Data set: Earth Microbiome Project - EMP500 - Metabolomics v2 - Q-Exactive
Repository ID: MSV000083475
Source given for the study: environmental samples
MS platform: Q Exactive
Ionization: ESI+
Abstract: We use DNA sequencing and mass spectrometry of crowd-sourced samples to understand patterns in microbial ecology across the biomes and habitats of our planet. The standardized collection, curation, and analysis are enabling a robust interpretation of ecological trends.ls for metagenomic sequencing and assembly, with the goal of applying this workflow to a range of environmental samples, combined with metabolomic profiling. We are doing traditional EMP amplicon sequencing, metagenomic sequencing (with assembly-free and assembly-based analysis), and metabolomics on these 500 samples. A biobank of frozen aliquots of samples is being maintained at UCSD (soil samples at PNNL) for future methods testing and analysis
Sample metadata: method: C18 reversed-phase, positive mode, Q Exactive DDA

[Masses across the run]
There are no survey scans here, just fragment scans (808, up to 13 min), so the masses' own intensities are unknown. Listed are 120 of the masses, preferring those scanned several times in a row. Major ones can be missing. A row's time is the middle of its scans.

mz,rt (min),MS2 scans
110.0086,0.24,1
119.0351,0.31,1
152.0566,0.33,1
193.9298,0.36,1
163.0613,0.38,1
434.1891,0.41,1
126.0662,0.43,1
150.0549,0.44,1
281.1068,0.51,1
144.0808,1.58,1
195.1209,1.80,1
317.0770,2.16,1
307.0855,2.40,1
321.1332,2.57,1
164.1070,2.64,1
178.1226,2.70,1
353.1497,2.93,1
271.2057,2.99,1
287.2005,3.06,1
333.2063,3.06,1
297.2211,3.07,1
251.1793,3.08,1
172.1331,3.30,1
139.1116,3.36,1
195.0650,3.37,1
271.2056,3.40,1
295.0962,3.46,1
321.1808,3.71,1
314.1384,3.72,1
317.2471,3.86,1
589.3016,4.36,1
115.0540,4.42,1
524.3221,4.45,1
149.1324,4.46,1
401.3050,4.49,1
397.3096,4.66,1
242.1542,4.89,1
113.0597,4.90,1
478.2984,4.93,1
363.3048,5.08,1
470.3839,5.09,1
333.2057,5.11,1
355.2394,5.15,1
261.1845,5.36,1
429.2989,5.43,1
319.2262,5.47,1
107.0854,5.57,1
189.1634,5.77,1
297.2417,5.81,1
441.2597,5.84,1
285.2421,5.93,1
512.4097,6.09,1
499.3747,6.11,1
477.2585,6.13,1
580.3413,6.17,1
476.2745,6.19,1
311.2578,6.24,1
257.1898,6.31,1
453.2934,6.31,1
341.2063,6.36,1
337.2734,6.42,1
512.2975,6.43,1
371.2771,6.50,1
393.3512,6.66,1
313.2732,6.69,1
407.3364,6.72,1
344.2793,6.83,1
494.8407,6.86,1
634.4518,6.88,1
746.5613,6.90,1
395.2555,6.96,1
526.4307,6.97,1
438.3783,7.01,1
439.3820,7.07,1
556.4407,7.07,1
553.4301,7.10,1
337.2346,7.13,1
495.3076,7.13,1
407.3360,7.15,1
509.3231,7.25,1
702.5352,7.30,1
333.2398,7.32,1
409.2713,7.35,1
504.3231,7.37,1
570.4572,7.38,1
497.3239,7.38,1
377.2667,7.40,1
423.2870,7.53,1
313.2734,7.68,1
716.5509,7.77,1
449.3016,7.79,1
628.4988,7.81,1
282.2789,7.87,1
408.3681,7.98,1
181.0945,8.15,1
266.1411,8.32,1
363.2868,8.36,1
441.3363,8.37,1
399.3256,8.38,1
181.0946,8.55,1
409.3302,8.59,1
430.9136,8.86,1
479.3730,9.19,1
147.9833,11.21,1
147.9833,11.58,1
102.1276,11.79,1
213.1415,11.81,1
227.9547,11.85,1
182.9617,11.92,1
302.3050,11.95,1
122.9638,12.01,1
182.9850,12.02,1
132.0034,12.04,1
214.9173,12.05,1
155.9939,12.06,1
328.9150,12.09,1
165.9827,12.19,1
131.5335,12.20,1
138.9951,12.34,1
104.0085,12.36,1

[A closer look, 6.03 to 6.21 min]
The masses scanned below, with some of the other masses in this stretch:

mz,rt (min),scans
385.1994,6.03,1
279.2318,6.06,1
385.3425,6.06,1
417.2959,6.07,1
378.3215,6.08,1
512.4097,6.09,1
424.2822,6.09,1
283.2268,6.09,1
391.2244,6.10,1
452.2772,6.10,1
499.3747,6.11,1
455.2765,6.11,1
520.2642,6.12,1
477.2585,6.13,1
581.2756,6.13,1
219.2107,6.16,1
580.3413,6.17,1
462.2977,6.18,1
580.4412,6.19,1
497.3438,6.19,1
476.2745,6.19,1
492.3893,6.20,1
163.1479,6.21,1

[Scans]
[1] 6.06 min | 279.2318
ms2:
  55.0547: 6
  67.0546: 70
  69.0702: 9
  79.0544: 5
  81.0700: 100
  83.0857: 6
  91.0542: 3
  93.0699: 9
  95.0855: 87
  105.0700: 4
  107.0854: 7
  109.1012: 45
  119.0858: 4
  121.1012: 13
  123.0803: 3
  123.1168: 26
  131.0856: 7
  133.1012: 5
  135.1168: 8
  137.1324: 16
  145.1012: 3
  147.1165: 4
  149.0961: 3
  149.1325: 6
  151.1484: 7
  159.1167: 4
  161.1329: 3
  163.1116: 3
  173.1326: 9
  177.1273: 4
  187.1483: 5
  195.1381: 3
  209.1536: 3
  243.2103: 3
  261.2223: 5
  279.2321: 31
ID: Peaks explained: 95.0855 C7H11+, 81.0700 C6H9+, 67.0546 C5H7+. Ion formula C18H31O2+; adduct and structure open. Class: Fatty Acyls.

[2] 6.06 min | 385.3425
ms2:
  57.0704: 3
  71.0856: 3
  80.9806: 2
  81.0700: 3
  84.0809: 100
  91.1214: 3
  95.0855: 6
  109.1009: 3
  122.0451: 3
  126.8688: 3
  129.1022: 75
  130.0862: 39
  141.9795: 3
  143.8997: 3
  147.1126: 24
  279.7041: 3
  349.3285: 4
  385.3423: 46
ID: Assigned product ions: 129.1022 C6H13N2O+, 84.0809 C5H10N+. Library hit: Lys-C16:0; C22H44N2O3; [M+H]+; C(CN)CCC(NC(=O)CCCCCCCCCCCCCCC)C(=O)O. Alternative with the same formula: CCCCCCCCCCCCCCCC(=O)NCCCCC(N)C(=O)O. Compound class: Organic acids and derivatives / Carboxylic acids and derivatives.

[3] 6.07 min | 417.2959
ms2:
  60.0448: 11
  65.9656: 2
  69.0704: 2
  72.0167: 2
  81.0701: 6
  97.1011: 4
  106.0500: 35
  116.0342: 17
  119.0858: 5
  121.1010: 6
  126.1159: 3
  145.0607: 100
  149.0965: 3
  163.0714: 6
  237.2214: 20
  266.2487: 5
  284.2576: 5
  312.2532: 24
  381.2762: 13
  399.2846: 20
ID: Peaks explained: 399.2846 C21H39N2O5+, 312.2532 C18H34NO3+, 237.2214 C16H29O+, 145.0607 C5H9N2O3+, 116.0342 C4H6NO3+, 106.0500 C3H8NO3+. Likely formula C21H40N2O6 ([M+H]+, ion C21H41N2O6+). Class: Carboxylic acids and derivatives.
Possible structures for C21H40N2O6 [M+H]+ (probability):
- CCCCCCCCCCCCCC(O)CC(=O)NCC(=O)NC(CO)C(=O)O (in silico), p=15%
- CC(C)CCCCCCCCCCC(O)CC(=O)NCC(=O)NC(CO)C(=O)O (in silico), p=6%
- other, p=79%

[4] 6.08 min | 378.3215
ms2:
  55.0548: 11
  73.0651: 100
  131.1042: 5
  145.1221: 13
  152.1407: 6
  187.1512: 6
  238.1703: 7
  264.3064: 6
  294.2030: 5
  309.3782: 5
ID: Peaks explained: 145.1221 C8H17O2+, 73.0651 C4H9O+, 55.0548 C4H7+. Ion formula C20H44NO5+; adduct and structure open.
Possible structures (probability):
- 1,6,11,16,21-pentaoxacyclopentacosane, C1CCOCCCCOCCCCOCCCCOCCCCOC1 as [M+NH4]+, p=49%
- 4-[4-[4-[4-(4-aminobutoxy)butoxy]butoxy]butoxy]butan-1-ol, NCCCCOCCCCOCCCCOCCCCOCCCCO as [M+H]+, p=6%
- other, p=45%

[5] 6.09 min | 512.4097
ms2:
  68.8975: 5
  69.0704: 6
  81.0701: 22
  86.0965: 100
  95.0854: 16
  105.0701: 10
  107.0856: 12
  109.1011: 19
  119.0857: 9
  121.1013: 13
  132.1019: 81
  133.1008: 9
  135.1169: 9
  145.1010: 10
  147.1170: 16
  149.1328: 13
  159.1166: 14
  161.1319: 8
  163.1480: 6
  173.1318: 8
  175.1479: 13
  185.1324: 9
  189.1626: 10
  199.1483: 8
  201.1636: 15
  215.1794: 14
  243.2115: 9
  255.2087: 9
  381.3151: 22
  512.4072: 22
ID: Fragments: 132.1019 C6H14NO2+, 86.0965 C5H12N+. Ion formula C33H54NO3+; adduct and structure open. Class: Steroids and steroid derivatives.
Possible structures for C33H57NO5 [M+H-2H2O]+ (probability):
- CCC(C)C(NC(=O)C(C)CCCC(C)C1CCC2C3C(O)CC4CC(O)CCC4(C)C3CCC12C)C(=O)O (in silico), p=7%
- CC(C)CC(NC(=O)C(C)CCCC(C)C1CCC2C3C(O)CC4CC(O)CCC4(C)C3CCC12C)C(=O)O (in silico), p=3%
- other, p=90%

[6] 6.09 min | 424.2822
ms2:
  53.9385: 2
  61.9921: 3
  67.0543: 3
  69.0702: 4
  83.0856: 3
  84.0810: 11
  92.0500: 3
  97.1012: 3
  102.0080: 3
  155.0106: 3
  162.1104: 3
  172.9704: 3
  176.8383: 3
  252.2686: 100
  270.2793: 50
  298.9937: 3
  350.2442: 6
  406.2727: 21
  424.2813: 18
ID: Assigned product ions: 406.2727 C20H41NO5P+, 270.2793 C17H36NO+, 252.2686 C17H34N+, 84.0810 C5H10N+. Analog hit: LPE O-16:1 | [M+H]+ | delta -14.0157 | -CH2. So [M+H]+ of C20H42NO6P. Suggests one CH2 fewer (demethylated form or lower homolog). The link is tentative.

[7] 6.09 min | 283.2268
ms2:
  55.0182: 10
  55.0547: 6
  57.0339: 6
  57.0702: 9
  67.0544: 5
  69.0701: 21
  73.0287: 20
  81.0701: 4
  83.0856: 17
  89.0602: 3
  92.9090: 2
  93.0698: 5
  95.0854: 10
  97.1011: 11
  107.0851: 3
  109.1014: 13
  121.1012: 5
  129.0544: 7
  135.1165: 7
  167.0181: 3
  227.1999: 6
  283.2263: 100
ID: Fragments: 83.0856 C6H11+, 73.0287 C3H5O2+, 69.0701 C5H9+. Tentatively the lipid MG 14:1 (C17H32O4, [M+H-H2O]+).

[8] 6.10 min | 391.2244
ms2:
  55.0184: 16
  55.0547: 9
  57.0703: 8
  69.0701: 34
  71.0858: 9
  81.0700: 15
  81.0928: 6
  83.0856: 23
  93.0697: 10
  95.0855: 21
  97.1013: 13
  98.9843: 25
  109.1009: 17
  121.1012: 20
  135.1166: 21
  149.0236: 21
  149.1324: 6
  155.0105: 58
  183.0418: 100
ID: Ion formula probably C24H32NaO3+. Another ion of the same compound would help confirm this.

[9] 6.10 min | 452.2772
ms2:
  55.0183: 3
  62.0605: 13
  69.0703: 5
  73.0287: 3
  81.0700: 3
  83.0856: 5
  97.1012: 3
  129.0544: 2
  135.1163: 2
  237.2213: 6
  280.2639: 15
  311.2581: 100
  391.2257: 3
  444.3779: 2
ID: Assigned ions: 311.2581 C19H35O3+, 280.2639 C18H34NO+, 237.2213 C16H29O+, 62.0605 C2H8NO+. Level 3: LPE 16:1 | C21H42NO7P | [M+H]+.

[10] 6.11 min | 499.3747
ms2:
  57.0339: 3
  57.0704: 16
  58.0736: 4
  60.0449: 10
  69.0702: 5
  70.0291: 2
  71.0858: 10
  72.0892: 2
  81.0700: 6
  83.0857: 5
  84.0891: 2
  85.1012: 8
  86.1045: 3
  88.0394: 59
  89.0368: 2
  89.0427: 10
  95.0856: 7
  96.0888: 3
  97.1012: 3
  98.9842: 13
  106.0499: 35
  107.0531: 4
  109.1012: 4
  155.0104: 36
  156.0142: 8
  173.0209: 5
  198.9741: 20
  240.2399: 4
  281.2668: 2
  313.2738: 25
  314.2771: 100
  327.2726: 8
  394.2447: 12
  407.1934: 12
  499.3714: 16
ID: By mass alone: 106.0499 C3H8NO3+, 88.0394 C3H6NO2+, 85.1012 C6H13+, 71.0858 C5H11+, 60.0449 C2H6NO+. No formula scored well. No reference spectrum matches.

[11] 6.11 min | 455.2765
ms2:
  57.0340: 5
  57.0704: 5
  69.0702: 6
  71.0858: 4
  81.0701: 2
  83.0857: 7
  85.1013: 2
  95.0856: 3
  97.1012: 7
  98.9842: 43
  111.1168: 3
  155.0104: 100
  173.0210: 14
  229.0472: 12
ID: Tentatively the lipid LPG O-15:1 (C21H43O8P, [M+H]+).

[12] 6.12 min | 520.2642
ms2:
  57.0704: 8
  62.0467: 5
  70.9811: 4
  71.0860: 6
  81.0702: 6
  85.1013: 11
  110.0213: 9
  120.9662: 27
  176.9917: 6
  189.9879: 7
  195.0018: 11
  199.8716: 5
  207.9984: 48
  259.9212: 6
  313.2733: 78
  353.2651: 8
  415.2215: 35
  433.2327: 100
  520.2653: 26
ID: Assigned product ions: 433.2327 C19H39NaO7P+, 313.2733 C19H37O3+. Tentatively the lipid LPS 16:0 (C22H44NO9P, [M+Na]+).

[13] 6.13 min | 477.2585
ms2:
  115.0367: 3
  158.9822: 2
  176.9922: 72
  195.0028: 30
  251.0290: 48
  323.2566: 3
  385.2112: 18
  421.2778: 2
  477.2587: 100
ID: Appears at about the same time as scan 11, and together they fit one molecule, C21H43O8P, as [M+H]+ there and [M+Na]+ here. Assigned product ions: 385.2112 C18H35NaO5P+, 323.2566 C18H36NaO3+, 251.0290 C6H13NaO7P+, 195.0028 C3H9NaO6P+, 176.9922 C3H7NaO5P+. Tentatively the lipid LPG O-15:1 (C21H43O8P, [M+Na]+).

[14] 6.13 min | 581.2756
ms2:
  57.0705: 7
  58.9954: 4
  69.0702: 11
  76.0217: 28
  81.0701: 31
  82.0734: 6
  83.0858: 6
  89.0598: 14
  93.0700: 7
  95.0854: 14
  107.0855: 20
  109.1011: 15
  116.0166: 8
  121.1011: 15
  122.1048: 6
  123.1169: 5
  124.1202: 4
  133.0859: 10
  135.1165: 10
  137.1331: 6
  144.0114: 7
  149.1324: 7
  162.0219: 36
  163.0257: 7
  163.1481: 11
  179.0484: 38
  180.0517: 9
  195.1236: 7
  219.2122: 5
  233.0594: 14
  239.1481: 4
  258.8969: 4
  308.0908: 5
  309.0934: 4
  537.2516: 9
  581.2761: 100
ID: By mass alone: 121.1011 C9H13+, 109.1011 C8H13+, 107.0855 C8H11+, 89.0598 C4H9O2+, 81.0701 C6H9+. Possible markers: 89.0598 (polyethylene glycol unit). No formula scored well. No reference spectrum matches.

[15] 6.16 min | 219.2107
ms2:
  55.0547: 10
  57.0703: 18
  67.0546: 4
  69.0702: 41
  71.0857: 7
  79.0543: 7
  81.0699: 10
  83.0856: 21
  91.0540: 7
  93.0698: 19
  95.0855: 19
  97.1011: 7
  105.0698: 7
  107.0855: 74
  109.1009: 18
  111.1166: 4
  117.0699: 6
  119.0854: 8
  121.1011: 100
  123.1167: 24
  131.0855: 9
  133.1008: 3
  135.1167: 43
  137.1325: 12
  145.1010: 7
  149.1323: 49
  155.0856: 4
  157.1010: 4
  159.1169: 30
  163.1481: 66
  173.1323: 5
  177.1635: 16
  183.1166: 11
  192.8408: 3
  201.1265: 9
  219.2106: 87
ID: Peaks explained: 163.1481 C12H19+, 149.1323 C11H17+, 121.1011 C9H13+, 107.0855 C8H11+. Ion formula C16H27+; adduct and structure open.

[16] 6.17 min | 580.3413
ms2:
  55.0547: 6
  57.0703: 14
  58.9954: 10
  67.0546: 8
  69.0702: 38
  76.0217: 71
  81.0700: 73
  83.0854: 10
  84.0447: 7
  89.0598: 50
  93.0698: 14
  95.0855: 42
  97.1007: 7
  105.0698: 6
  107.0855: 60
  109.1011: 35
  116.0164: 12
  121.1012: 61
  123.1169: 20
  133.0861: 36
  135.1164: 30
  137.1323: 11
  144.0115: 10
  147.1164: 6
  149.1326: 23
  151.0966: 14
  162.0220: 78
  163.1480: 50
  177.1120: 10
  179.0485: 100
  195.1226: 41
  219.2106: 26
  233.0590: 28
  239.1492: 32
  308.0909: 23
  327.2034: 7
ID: Assigned ions: 162.0220 C5H8NO3S+, 81.0700 C6H9+. Likely formula C30H49N3O6S ([M+H]+, ion C30H50N3O6S+). Class: Carboxylic acids and derivatives.
Possible structures for C30H49N3O6S [M+H]+ (probability):
- CC(C)=CCCC(C)=CCCC(C)=CCCC(C)=CCSCC(NC(=O)CCC(N)C(=O)O)C(=O)NCC(=O)O, p=47%
- CC(C)=CCCC(C)=CCCC(C)=CCCC(C)=CCNC(CCC(=O)NC(CS)C(=O)NCC(=O)O)C(=O)O, p=14%
- other, p=39%

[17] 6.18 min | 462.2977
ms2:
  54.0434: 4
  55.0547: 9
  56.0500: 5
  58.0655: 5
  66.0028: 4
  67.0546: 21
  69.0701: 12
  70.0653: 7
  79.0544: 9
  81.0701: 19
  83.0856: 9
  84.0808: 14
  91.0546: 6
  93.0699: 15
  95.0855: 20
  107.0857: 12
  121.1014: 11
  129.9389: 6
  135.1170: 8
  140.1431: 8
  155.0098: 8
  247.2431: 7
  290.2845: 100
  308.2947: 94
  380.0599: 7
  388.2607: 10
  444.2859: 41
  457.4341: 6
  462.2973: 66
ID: Fragments: 444.2859 C23H43NO5P+, 308.2947 C20H38NO+, 290.2845 C20H36N+. Likely the lipid LPE O-18:3 (C23H44NO6P, [M+H]+).

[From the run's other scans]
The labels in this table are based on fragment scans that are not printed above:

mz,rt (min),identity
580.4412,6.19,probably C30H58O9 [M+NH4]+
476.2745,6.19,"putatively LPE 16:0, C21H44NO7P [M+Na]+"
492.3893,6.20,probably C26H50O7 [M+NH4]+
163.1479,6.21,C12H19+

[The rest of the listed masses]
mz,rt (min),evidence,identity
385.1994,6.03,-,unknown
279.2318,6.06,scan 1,C18H31O2+
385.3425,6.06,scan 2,"putatively Lys-C16:0 or an isomer, C22H44N2O3 [M+H]+"
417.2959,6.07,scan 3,probably C21H40N2O6 [M+H]+
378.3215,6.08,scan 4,C20H44NO5+
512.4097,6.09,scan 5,C33H54NO3+
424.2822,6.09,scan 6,probably C20H42NO6P [M+H]+
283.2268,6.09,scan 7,"tentatively MG 14:1, C17H32O4 [M+H-H2O]+"
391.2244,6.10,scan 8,tentatively C24H32NaO3+
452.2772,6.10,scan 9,"LPE 16:1, C21H42NO7P [M+H]+"
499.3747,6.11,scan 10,unknown
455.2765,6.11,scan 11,"tentatively LPG O-15:1, C21H43O8P [M+H]+"
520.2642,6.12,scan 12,"tentatively LPS 16:0, C22H44NO9P [M+Na]+"
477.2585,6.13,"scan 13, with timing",probably [M+Na]+ of the molecule that gives 455.2765 (tentatively LPG O-15:1)
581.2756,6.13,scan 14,unknown
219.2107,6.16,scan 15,C16H27+
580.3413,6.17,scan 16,probably C30H49N3O6S [M+H]+
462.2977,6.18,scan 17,"likely LPE O-18:3, C23H44NO6P [M+H]+"
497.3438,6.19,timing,probably [M+Na]+ of the molecule that gives 492.3893 (C26H50O7)

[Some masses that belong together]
- At 6.11 min, 2 masses probably come from one molecule, tentatively LPG O-15:1 (C21H43O8P): 455.2765 [M+H]+ and 477.2585 [M+Na]+.
- At 6.20 min, 2 masses probably come from one molecule, C26H50O7: 492.3893 [M+NH4]+ and 497.3438 [M+Na]+.